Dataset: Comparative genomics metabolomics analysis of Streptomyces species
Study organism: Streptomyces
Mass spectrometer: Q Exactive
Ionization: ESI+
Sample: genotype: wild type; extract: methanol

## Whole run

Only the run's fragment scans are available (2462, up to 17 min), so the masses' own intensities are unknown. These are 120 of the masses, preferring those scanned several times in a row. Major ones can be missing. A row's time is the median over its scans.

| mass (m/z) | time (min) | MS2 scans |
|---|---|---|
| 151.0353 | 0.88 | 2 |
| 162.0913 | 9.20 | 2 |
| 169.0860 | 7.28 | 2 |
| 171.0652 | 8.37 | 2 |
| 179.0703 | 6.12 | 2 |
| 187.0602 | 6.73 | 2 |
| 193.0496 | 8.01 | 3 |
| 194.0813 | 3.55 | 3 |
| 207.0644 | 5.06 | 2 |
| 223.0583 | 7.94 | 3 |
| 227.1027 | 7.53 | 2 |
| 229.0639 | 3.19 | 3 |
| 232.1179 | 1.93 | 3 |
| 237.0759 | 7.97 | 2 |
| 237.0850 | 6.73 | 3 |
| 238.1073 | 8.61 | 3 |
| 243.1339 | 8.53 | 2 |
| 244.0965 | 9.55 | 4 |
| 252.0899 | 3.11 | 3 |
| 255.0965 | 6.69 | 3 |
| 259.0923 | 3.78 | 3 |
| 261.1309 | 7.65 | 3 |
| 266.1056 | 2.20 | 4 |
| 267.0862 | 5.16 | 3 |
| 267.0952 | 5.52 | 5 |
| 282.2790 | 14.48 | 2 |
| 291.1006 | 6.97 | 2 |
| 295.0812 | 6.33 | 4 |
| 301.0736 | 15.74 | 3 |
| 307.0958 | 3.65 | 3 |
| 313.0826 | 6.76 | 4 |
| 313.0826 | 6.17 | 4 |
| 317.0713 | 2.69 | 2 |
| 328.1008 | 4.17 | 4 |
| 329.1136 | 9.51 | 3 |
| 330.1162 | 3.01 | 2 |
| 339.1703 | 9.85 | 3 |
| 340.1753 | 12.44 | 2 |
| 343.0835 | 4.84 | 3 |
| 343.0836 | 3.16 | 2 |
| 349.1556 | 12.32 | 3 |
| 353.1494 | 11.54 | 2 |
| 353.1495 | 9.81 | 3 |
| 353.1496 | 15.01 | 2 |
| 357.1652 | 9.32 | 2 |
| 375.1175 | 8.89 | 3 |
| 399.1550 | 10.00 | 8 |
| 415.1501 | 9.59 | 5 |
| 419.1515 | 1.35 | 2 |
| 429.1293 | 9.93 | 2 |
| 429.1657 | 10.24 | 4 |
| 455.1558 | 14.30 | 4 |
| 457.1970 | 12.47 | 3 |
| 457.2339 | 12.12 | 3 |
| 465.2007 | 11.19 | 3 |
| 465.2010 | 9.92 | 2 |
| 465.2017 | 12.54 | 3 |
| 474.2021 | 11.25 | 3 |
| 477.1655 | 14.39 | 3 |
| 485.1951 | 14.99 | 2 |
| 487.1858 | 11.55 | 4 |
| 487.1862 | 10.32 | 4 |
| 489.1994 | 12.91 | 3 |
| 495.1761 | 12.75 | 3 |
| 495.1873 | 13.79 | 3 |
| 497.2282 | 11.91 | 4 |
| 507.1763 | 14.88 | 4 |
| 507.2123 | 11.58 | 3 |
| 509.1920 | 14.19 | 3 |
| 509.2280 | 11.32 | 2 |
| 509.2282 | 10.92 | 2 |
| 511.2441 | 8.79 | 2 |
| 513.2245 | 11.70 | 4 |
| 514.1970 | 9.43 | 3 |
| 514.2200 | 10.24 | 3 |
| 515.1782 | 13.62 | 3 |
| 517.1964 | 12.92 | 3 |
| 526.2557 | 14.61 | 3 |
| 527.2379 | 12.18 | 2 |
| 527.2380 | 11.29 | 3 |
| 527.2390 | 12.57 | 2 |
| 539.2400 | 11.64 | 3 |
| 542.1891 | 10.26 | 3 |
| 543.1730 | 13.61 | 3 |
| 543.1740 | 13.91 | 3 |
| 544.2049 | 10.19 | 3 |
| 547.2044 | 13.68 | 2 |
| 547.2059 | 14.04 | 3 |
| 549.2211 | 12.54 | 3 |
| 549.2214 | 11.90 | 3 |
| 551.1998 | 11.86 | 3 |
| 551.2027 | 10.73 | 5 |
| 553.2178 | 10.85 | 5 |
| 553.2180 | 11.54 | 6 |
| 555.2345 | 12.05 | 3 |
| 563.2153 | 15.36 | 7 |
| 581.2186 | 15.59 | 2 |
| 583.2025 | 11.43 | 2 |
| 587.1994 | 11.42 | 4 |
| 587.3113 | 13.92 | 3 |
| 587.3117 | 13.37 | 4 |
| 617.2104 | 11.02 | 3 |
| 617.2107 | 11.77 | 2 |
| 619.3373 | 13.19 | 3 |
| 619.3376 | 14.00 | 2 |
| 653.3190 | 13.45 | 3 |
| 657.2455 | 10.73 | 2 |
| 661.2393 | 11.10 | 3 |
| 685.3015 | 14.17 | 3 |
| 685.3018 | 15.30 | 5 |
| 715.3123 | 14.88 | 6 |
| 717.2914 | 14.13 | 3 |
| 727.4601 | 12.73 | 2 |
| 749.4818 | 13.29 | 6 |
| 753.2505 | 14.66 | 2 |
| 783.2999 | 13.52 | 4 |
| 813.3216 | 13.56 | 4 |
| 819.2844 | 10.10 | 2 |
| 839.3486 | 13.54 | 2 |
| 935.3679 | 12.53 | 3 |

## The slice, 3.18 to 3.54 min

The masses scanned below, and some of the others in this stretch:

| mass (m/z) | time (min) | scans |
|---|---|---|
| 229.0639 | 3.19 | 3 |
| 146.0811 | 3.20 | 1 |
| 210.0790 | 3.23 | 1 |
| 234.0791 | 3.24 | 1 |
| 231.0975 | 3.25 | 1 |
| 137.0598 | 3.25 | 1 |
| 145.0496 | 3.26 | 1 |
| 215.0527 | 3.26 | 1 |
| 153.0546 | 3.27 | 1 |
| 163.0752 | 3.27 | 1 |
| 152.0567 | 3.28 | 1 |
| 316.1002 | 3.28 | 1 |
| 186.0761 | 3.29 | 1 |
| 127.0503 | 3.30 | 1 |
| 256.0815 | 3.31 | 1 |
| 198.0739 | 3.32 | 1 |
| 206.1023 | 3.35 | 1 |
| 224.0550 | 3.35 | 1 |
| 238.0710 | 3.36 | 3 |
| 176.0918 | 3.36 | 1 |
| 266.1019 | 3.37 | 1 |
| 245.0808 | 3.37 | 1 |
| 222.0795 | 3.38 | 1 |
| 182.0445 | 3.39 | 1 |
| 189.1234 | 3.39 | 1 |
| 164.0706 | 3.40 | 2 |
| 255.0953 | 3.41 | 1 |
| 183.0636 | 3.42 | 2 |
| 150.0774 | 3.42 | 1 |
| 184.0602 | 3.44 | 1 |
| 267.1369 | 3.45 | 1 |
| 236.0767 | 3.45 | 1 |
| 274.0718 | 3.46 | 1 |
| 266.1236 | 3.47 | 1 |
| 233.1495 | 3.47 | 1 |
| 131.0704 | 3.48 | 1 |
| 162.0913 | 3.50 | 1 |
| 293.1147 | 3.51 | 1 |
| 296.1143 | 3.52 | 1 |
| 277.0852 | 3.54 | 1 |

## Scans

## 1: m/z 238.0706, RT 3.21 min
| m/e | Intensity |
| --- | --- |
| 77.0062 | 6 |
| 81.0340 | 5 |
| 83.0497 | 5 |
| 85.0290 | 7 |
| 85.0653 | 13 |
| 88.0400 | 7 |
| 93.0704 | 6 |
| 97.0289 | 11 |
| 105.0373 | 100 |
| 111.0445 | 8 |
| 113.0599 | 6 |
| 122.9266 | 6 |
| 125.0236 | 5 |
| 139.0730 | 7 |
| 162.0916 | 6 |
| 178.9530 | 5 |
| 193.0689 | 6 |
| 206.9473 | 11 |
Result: Best ion formula, uncertain: C11H12NO5+. A better scan would help confirm this. Some main peaks are unassigned, so the spectrum may be mixed.

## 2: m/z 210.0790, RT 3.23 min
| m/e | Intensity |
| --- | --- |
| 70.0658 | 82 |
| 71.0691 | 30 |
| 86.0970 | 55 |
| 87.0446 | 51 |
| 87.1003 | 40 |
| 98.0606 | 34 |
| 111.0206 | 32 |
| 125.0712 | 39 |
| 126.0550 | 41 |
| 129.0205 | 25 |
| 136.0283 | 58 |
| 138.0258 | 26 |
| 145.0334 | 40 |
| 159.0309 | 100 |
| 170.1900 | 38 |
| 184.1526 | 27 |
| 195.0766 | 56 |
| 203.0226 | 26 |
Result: The ion is C7H16NO4S+. A better scan would help confirm this. Some main peaks are unassigned, so the spectrum may be mixed.

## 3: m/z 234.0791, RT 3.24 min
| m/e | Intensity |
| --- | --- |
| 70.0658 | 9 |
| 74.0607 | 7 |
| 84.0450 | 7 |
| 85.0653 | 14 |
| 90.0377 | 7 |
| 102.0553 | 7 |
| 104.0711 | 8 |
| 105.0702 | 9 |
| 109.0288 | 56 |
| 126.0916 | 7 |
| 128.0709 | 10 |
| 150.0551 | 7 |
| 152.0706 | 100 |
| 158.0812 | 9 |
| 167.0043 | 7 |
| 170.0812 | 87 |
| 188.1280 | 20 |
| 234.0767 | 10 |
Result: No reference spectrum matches. Ranked ion formulas (unconfirmed): C9H16NO4S+, score 0.71. If right, neutral C9H15NO4S, [M+H]+. If C9H16NO4S+: peaks explained: 170.0812 C8H12NO3+, 158.0812 C7H12NO3+, 152.0706 C8H10NO2+, 150.0551 C8H8NO2+, 128.0709 C6H10NO2+, 126.0916 C7H12NO+, 109.0288 C6H5O2+, 105.0702 C8H9+, 104.0711 C4H10NO2+, 102.0553 C4H8NO2+, 90.0377 C3H8NS+, 85.0653 C5H9O+, 84.0450 C4H6NO+, 74.0607 C3H8NO+, 70.0658 C4H8N+.

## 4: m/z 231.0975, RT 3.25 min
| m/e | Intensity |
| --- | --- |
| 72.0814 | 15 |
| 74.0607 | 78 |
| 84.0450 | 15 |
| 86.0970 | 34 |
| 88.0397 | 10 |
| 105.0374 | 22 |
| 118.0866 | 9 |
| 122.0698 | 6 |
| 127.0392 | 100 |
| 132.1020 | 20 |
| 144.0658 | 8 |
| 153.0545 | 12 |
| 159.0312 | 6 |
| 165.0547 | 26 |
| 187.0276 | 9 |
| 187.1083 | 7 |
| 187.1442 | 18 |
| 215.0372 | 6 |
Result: Best ion formula, uncertain: C9H15N2O5+. Confidence 0.62. Likely class: Carboxylic acids and derivatives.
Annotated peaks: 72.0814: C4H10N+ | 74.0607: C3H8NO+ | 84.0450: C4H6NO+ | 86.0970: C5H12N+ | 88.0397: C3H6NO2+ | 118.0866: C5H12NO2+ | 127.0392: C6H7O3+ | 132.1020: C6H14NO2+ loss of C3HNO3 | 144.0658: C6H10NO3+ loss of C3H5NO2 | 153.0545: C8H9O3+ loss of CH6N2O2 | 187.1083: C8H15N2O3+ loss of CO2

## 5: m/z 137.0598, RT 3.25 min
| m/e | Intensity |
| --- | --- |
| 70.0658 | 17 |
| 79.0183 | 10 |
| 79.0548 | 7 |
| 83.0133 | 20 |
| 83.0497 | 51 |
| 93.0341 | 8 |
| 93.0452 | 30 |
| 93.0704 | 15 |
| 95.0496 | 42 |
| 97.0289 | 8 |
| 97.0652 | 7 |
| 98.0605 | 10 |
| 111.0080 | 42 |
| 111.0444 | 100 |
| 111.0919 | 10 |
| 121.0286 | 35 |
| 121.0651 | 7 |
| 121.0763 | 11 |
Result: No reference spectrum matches. No confident formula. Neutral losses: C2H2O to 95.0496, CO2 to 93.0704. Low-mass fragments fit 121.0651 C8H9O+, 111.0444 C6H7O2+, 97.0652 C6H9O+, 97.0289 C5H5O2+, 95.0496 C6H7O+, 93.0704 C7H9+, 93.0452 C5H5N2+, 93.0341 C6H5O+, 83.0497 C5H7O+, 83.0133 C4H3O2+, 79.0548 C6H7+, 79.0183 C5H3O+.

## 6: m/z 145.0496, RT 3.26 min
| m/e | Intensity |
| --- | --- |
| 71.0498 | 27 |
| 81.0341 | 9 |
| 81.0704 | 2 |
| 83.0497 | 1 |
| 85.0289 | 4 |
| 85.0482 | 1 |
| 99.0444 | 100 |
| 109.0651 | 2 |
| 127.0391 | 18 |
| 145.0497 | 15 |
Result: The ion is C6H9O4+. Confidence 1.00.
Annotated peaks: 71.0498: C4H7O+ loss of C2H2O3 | 81.0341: C5H5O+ loss of CH2O2 + H2O | 99.0444: C5H7O2+ loss of CH2O2 | 127.0391: C6H7O3+ loss of H2O | 145.0497: C6H9O4+ (precursor)

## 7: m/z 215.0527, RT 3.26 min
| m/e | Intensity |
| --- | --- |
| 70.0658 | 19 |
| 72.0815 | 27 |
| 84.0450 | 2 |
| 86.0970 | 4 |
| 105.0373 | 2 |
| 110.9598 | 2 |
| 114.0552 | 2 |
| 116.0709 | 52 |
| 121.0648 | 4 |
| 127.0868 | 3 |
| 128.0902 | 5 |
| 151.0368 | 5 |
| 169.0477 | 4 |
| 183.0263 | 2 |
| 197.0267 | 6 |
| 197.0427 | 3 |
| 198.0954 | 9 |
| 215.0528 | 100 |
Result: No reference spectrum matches. No confident formula.

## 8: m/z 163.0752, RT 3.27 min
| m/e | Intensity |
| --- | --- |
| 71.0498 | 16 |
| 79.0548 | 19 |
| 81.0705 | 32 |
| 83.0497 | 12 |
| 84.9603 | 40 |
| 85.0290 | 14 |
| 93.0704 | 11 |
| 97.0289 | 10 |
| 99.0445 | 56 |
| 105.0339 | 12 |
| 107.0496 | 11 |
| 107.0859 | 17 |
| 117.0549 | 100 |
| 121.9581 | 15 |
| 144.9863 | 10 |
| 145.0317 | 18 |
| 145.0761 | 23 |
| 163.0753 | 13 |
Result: Best ion formula, uncertain: C10H11O2+. Confidence 0.69.
Annotated peaks: 71.0498: C4H7O+ loss of C6H4O | 79.0548: C6H7+ loss of C4H4O2 | 81.0705: C6H9+ loss of C4H2O2 | 83.0497: C5H7O+ loss of C5H4O | 85.0290: C4H5O2+ loss of C6H6 | 93.0704: C7H9+ loss of C3H2O2 | 97.0289: C5H5O2+ loss of C5H6 | 99.0445: C5H7O2+ loss of C5H4 | 105.0339: C7H5O+ loss of C3H6O | 107.0496: C7H7O+ loss of C3H4O | 107.0859: C8H11+ loss of C2O2 | 163.0753: C10H11O2+ (precursor)

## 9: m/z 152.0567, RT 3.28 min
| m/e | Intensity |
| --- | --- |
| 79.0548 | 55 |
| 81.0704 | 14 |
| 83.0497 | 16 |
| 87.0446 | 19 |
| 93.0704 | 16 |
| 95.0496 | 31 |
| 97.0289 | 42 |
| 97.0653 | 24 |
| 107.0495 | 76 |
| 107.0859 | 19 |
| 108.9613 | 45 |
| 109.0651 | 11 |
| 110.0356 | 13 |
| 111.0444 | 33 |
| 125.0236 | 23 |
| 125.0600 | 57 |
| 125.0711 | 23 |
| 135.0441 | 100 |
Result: Best ion formula, uncertain: C5H6N5O+. A better scan would help confirm this. Some main peaks are unassigned, so the spectrum may be mixed.

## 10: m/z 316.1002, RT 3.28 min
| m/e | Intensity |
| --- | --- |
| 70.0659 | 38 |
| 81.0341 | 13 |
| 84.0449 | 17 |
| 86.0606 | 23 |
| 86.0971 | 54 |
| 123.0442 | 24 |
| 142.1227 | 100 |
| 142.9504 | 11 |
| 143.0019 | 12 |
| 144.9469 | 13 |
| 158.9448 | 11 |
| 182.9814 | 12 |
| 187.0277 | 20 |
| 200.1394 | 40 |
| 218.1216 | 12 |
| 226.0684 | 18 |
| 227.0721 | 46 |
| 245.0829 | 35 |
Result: [M+Na]+ of C11H19NO8; probably N-Acetylmuramic Acid, CC(=O)NC1C(O)OC(CO)C(O)C1OC(C)C(=O)O or a near isomer. A better scan would help confirm this. Confidence 0.71.
Possible structures for C11H19NO8 [M+Na]+ (probability): N-Acetylmuramic Acid, CC(=O)NC1C(O)OC(CO)C(O)C1OC(C)C(=O)O: 40% | something else: 60%
Annotated peaks: 70.0659: C4H8N+ | 81.0341: C5H5O+ | 84.0449: C4H6NO+ | 86.0606: C4H8NO+ | 86.0971: C5H12N+ | 123.0442: C7H7O2+ | 142.1227: C8H16NO+ | 226.0684: C8H13NNaO5+ loss of C3H6O3

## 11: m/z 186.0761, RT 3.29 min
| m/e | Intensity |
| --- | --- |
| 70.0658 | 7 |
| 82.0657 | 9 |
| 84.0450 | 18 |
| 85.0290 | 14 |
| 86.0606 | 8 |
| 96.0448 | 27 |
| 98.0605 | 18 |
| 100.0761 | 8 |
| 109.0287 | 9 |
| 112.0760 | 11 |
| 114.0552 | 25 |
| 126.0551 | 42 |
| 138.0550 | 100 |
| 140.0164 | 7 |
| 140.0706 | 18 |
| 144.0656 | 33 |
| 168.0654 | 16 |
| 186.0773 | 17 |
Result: The ion is C8H12NO4+. Confidence 1.00.
Annotated peaks: 70.0658: C4H8N+ | 82.0657: C5H8N+ | 84.0450: C4H6NO+ | 85.0290: C4H5O2+ | 86.0606: C4H8NO+ | 96.0448: C5H6NO+ loss of C3H6O3 | 98.0605: C5H8NO+ loss of C3H4O3 | 100.0761: C5H10NO+ loss of C3H2O3 | 109.0287: C6H5O2+ loss of C2H7NO2 | 112.0760: C6H10NO+ loss of C2H2O3 | 114.0552: C5H8NO2+ loss of C3H4O2 | 126.0551: C6H8NO2+ loss of C2H4O2 | 138.0550: C7H8NO2+ loss of CH4O2 | 140.0706: C7H10NO2+ loss of CH2O2 | 144.0656: C6H10NO3+ loss of C2H2O | 168.0654: C8H10NO3+ loss of H2O | 186.0773: C8H12NO4+ (precursor)

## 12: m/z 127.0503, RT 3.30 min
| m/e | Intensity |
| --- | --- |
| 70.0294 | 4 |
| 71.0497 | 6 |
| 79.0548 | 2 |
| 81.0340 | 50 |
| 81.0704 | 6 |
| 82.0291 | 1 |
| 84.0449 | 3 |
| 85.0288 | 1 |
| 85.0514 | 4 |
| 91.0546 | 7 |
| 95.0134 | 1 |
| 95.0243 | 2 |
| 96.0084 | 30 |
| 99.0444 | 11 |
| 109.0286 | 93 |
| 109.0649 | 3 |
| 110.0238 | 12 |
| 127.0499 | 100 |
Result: C5H7N2O2+; most likely C5H6N2O2 as [M+H]+. No structure assigned.

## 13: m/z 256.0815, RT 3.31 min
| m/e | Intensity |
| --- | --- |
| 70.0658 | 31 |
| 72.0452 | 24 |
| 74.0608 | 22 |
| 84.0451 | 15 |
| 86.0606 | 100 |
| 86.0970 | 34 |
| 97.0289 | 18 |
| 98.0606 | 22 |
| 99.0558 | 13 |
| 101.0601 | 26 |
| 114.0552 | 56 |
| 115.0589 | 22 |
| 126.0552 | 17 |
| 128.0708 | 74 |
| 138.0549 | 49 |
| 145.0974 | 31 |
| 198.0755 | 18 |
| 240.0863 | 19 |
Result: Best ion formula, uncertain: C11H14NO6+. Confidence 0.81.
Annotated peaks: 70.0658: C4H8N+ | 72.0452: C3H6NO+ | 74.0608: C3H8NO+ | 84.0451: C4H6NO+ | 86.0606: C4H8NO+ | 97.0289: C5H5O2+ | 98.0606: C5H8NO+ | 101.0601: C5H9O2+ | 114.0552: C5H8NO2+ | 126.0552: C6H8NO2+ | 128.0708: C6H10NO2+ | 138.0549: C7H8NO2+

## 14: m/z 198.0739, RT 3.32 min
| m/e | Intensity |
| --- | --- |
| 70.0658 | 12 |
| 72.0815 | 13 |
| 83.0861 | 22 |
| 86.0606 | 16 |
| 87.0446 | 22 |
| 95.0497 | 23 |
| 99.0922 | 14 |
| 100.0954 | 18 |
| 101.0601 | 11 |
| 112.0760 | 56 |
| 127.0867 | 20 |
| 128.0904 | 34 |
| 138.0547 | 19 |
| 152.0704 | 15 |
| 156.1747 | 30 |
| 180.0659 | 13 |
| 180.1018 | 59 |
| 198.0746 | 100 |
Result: The ion is C7H13NNaO4+. Another ion of the same compound would help confirm this.

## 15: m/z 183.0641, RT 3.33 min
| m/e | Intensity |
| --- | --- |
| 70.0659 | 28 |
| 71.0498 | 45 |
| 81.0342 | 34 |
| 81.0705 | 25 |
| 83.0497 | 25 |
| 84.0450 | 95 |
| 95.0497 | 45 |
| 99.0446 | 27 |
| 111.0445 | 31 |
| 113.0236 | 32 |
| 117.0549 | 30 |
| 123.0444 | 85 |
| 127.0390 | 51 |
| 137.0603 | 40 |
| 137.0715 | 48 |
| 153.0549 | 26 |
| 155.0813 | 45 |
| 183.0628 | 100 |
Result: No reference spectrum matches. No confident formula. Neutral losses: CH2O to 153.0549, C2H4O2 to 123.0444. Low-mass fragments fit 153.0549 C8H9O3+, 137.0715 C7H9N2O+, 137.0603 C8H9O2+, 127.0390 C6H7O3+, 123.0444 C7H7O2+, 117.0549 C5H9O3+, 113.0236 C5H5O3+, 111.0445 C6H7O2+, 99.0446 C5H7O2+, 95.0497 C6H7O+, 83.0497 C5H7O+, 81.0705 C6H9+.

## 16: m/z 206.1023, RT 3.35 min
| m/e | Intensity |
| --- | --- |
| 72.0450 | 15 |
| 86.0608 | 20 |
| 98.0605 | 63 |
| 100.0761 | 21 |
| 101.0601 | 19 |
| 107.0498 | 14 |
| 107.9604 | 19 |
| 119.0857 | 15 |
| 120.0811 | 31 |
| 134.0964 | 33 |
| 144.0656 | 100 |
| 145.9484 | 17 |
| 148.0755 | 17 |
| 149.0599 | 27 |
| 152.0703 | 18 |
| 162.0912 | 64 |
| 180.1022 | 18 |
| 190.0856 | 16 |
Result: C8H16NO5+; most likely C8H15NO5 as [M+H]+. No structure assigned.

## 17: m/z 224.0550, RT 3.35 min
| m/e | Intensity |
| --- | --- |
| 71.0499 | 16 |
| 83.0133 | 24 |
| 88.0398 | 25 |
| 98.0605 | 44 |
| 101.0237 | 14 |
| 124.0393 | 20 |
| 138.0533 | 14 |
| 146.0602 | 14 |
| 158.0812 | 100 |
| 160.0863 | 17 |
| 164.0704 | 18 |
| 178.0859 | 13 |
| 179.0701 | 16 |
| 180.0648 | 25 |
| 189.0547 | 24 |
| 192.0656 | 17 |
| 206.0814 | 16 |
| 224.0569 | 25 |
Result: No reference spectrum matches. No confident formula. Neutral losses: CO2 to 180.0648. Low-mass fragments fit 158.0812 C7H12NO3+, 124.0393 C6H6NO2+, 101.0237 C4H5O3+, 98.0605 C5H8NO+, 88.0398 C3H6NO2+, 83.0133 C4H3O2+.

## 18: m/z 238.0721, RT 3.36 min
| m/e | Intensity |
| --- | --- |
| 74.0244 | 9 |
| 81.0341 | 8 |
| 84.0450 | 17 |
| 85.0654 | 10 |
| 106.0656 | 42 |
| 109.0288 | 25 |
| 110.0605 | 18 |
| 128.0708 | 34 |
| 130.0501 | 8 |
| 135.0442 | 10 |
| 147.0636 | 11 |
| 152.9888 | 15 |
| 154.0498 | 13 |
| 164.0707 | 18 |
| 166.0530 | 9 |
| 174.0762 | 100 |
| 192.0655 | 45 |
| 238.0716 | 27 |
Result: The ion is C11H12NO5+. Confidence 0.91.
Annotated peaks: 74.0244: C2H4NO2+ | 81.0341: C5H5O+ | 84.0450: C4H6NO+ | 85.0654: C5H9O+ | 106.0656: C7H8N+ | 109.0288: C6H5O2+ | 110.0605: C6H8NO+ | 130.0501: C5H8NO3+ | 135.0442: C8H7O2+ | 154.0498: C7H8NO3+ loss of C4H4O2 | 164.0707: C9H10NO2+ loss of C2H2O3 | 192.0655: C10H10NO3+ loss of CH2O2 | 238.0716: C11H12NO5+ (precursor)

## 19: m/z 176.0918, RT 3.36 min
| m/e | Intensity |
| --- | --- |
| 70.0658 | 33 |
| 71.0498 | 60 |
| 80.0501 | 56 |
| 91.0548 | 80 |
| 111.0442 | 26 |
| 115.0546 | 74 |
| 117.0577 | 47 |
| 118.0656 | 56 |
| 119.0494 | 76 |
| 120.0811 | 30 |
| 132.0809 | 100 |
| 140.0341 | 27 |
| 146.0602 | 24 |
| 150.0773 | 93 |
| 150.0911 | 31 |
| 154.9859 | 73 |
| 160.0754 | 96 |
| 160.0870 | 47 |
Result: Best ion formula, uncertain: C7H14NO4+. Some main peaks are unassigned, so the spectrum may be mixed.

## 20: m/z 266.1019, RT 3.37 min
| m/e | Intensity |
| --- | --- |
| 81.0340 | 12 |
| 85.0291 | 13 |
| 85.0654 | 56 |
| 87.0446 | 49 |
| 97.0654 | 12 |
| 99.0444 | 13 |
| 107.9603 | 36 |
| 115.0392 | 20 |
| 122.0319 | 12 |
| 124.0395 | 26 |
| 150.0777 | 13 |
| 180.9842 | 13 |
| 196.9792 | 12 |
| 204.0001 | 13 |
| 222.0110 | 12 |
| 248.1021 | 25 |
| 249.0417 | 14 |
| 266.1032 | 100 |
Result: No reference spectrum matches. No confident formula. Low-mass fragments fit 150.0777 C6H8N5+, 124.0395 C6H6NO2+, 115.0392 C5H7O3+, 99.0444 C5H7O2+, 97.0654 C6H9O+, 87.0446 C4H7O2+, 85.0654 C5H9O+, 81.0340 C5H5O+.

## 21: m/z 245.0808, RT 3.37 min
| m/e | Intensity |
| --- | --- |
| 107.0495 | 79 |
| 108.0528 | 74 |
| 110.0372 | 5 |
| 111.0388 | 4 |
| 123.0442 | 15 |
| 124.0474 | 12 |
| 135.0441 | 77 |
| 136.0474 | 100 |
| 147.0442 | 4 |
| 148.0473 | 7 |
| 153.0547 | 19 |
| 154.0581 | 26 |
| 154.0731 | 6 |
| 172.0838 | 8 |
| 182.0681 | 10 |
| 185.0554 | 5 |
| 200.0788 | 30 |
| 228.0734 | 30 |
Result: C14H13O4+; most likely C14H12O4 as [M+H]+. No structure assigned. Some main peaks are unassigned, so the spectrum may be mixed.

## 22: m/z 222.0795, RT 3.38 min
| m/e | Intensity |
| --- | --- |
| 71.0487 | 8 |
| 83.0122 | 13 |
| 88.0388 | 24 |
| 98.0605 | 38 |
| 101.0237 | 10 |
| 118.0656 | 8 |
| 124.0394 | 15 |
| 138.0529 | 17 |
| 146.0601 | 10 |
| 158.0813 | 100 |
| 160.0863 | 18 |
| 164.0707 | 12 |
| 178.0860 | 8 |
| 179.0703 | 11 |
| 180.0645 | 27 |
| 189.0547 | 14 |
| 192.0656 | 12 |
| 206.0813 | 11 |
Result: C8H16NO4S+; most likely C8H15NO4S as [M+H]+. No structure assigned. Confidence 0.92. Likely class: Carboxylic acids and derivatives. A better scan would help confirm this.
Annotated peaks: 71.0487: C4H7O+ | 83.0122: C4H3O2+ | 88.0388: C3H6NO2+ | 98.0605: C5H8NO+ | 101.0237: C4H5O3+ | 118.0656: C8H8N+ | 124.0394: C6H6NO2+ | 158.0813: C7H12NO3+ loss of CH4OS

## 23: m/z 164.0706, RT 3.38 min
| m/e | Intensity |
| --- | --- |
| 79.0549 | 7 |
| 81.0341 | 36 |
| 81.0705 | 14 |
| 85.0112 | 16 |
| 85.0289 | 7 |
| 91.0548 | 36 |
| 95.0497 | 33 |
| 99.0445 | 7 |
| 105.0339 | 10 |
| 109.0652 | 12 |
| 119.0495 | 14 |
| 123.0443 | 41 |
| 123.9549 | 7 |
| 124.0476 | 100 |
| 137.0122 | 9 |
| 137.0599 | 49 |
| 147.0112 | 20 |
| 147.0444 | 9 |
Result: Best ion formula, uncertain: C9H10NO2+. Confidence 0.84.
Annotated peaks: 79.0549: C6H7+ loss of C3H3NO2 | 81.0341: C5H5O+ loss of C4H5NO | 81.0705: C6H9+ loss of C3HNO2 | 85.0289: C4H5O2+ loss of C5H5N | 91.0548: C7H7+ loss of C2H3NO2 | 95.0497: C6H7O+ loss of C3H3NO | 99.0445: C5H7O2+ loss of C4H3N | 105.0339: C7H5O+ loss of C2H5NO | 109.0652: C7H9O+ loss of C2HNO | 119.0495: C8H7O+ loss of CH3NO | 123.0443: C7H7O2+ loss of C2H3N | 137.0599: C8H9O2+ loss of HCN | 147.0444: C9H7O2+ loss of NH3

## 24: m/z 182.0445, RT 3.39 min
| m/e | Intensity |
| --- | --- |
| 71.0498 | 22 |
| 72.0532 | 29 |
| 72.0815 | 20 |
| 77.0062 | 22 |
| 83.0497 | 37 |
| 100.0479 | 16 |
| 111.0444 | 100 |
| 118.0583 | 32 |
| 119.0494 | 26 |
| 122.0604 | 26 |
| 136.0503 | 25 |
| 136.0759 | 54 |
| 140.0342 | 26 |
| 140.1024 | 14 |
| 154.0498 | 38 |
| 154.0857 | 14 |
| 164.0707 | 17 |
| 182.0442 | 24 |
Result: Best ion formula, uncertain: C8H8NO4+. This spectrum alone may not be enough to confirm it.

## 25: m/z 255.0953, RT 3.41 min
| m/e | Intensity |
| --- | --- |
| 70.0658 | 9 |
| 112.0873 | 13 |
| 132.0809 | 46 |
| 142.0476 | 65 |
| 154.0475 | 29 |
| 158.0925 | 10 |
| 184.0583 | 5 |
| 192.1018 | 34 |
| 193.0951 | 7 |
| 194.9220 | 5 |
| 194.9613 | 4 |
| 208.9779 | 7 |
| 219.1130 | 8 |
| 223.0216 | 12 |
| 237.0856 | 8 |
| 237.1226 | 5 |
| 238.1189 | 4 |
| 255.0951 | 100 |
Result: Best ion formula, uncertain: C9H16N2NaO5+. Another ion of the same compound would help confirm this. Confidence 0.74.
Annotated peaks: 70.0658: C4H8N+ | 132.0809: C9H10N+ | 142.0476: C4H9NNaO3+ | 154.0475: C5H9NNaO3+ | 184.0583: C6H11NNaO4+ loss of C3H5NO | 193.0951: C8H14N2NaO2+ loss of CH2O3 | 237.0856: C9H14N2NaO4+ loss of H2O | 255.0951: C9H16N2NaO5+ (precursor)

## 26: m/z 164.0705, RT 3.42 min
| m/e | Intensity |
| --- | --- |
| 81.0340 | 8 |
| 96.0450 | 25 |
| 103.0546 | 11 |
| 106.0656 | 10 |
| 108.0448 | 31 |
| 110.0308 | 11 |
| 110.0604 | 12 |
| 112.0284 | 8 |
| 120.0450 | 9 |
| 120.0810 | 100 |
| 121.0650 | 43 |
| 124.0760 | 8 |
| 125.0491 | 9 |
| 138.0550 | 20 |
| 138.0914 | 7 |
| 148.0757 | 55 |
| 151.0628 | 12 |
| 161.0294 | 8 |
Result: Best ion formula, uncertain: C9H10NO2+. Confidence 0.88.
Annotated peaks: 81.0340: C5H5O+ loss of C4H5NO | 96.0450: C5H6NO+ loss of C4H4O | 103.0546: C8H7+ loss of CH3NO2 | 106.0656: C7H8N+ loss of C2H2O2 | 108.0448: C6H6NO+ loss of C3H4O | 110.0604: C6H8NO+ loss of C3H2O | 120.0450: C7H6NO+ loss of C2H4O | 120.0810: C8H10N+ loss of CO2 | 121.0650: C8H9O+ loss of HNCO | 138.0550: C7H8NO2+ loss of C2H2 | 151.0628: C8H9NO2+•

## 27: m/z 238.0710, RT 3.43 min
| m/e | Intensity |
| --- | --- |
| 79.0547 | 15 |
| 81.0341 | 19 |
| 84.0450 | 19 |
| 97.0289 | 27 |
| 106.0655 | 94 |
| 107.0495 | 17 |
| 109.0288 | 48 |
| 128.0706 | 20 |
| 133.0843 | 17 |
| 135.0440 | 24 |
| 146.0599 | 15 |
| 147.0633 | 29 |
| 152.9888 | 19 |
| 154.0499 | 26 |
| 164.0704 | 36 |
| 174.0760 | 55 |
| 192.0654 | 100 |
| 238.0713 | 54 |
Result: C11H12NO5+; most likely C11H11NO5 as [M+H]+. No structure assigned. Confidence 0.72.
Annotated peaks: 79.0547: C6H7+ | 81.0341: C5H5O+ | 84.0450: C4H6NO+ | 97.0289: C5H5O2+ | 106.0655: C7H8N+ | 107.0495: C7H7O+ | 109.0288: C6H5O2+ | 135.0440: C8H7O2+ | 146.0599: C9H8NO+ loss of C2H4O4 | 154.0499: C7H8NO3+ loss of C4H4O2 | 164.0704: C9H10NO2+ loss of C2H2O3 | 192.0654: C10H10NO3+ loss of CH2O2 | 238.0713: C11H12NO5+ (precursor)

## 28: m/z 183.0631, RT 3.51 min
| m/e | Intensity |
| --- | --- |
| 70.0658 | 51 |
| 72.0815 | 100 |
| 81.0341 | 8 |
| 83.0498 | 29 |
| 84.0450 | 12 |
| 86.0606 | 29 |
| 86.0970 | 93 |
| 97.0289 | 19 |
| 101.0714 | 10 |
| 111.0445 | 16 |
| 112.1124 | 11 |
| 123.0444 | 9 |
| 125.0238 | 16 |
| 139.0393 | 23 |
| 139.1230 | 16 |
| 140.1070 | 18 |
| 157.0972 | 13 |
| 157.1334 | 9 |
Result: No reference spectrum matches. No confident formula. Low-mass fragments fit 139.0393 C7H7O3+, 125.0238 C6H5O3+, 111.0445 C6H7O2+, 101.0714 C4H9N2O+, 83.0498 C5H7O+.

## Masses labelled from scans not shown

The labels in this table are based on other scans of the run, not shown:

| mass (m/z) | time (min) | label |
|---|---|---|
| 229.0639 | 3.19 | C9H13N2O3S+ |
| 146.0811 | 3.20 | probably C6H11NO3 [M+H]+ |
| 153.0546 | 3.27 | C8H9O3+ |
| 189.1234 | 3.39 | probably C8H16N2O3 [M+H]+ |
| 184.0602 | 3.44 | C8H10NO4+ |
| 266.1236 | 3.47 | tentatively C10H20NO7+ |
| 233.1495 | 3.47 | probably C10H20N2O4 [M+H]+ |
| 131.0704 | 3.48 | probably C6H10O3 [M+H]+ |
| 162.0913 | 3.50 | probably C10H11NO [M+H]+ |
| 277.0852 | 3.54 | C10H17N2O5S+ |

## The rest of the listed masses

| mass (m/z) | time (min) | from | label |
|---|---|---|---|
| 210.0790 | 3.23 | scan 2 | probably C7H16NO4S+ (the spectrum may be mixed) |
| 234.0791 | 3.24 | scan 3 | unassigned |
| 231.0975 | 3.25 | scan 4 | tentatively C9H15N2O5+ |
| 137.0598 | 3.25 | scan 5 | unassigned |
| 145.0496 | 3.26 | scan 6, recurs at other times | C6H9O4+ (perhaps background, or a peak's tail) |
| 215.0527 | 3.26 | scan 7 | unassigned |
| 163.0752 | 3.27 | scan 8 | tentatively C10H11O2+ |
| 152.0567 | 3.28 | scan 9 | tentatively C5H6N5O+ (the spectrum may be mixed) |
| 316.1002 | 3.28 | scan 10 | likely N-Acetylmuramic Acid or an isomer, C11H19NO8 [M+Na]+ |
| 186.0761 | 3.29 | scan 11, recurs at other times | C8H12NO4+ (perhaps background, or a peak's tail) |
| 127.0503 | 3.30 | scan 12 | probably C5H6N2O2 [M+H]+ |
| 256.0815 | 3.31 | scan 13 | tentatively C11H14NO6+ |
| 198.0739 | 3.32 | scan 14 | probably C7H13NNaO4+ |
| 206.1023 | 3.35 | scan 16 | probably C8H15NO5 [M+H]+ |
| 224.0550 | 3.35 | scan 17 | unassigned |
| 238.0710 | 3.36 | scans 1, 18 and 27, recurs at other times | probably C11H11NO5 [M+H]+ (perhaps background, or a peak's tail) |
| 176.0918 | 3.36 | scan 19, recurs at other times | tentatively C7H14NO4+ (the spectrum may be mixed) (perhaps background, or a peak's tail) |
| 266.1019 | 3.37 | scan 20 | unassigned |
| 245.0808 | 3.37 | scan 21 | probably C14H12O4 [M+H]+ (the spectrum may be mixed) |
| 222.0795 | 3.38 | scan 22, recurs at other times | probably C8H15NO4S [M+H]+ (perhaps background, or a peak's tail) |
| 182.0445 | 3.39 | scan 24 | tentatively C8H8NO4+ |
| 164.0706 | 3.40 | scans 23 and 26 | tentatively C9H10NO2+ |
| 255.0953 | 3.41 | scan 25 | tentatively C9H16N2NaO5+ |
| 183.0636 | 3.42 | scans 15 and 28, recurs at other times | unassigned (perhaps background, or a peak's tail) |
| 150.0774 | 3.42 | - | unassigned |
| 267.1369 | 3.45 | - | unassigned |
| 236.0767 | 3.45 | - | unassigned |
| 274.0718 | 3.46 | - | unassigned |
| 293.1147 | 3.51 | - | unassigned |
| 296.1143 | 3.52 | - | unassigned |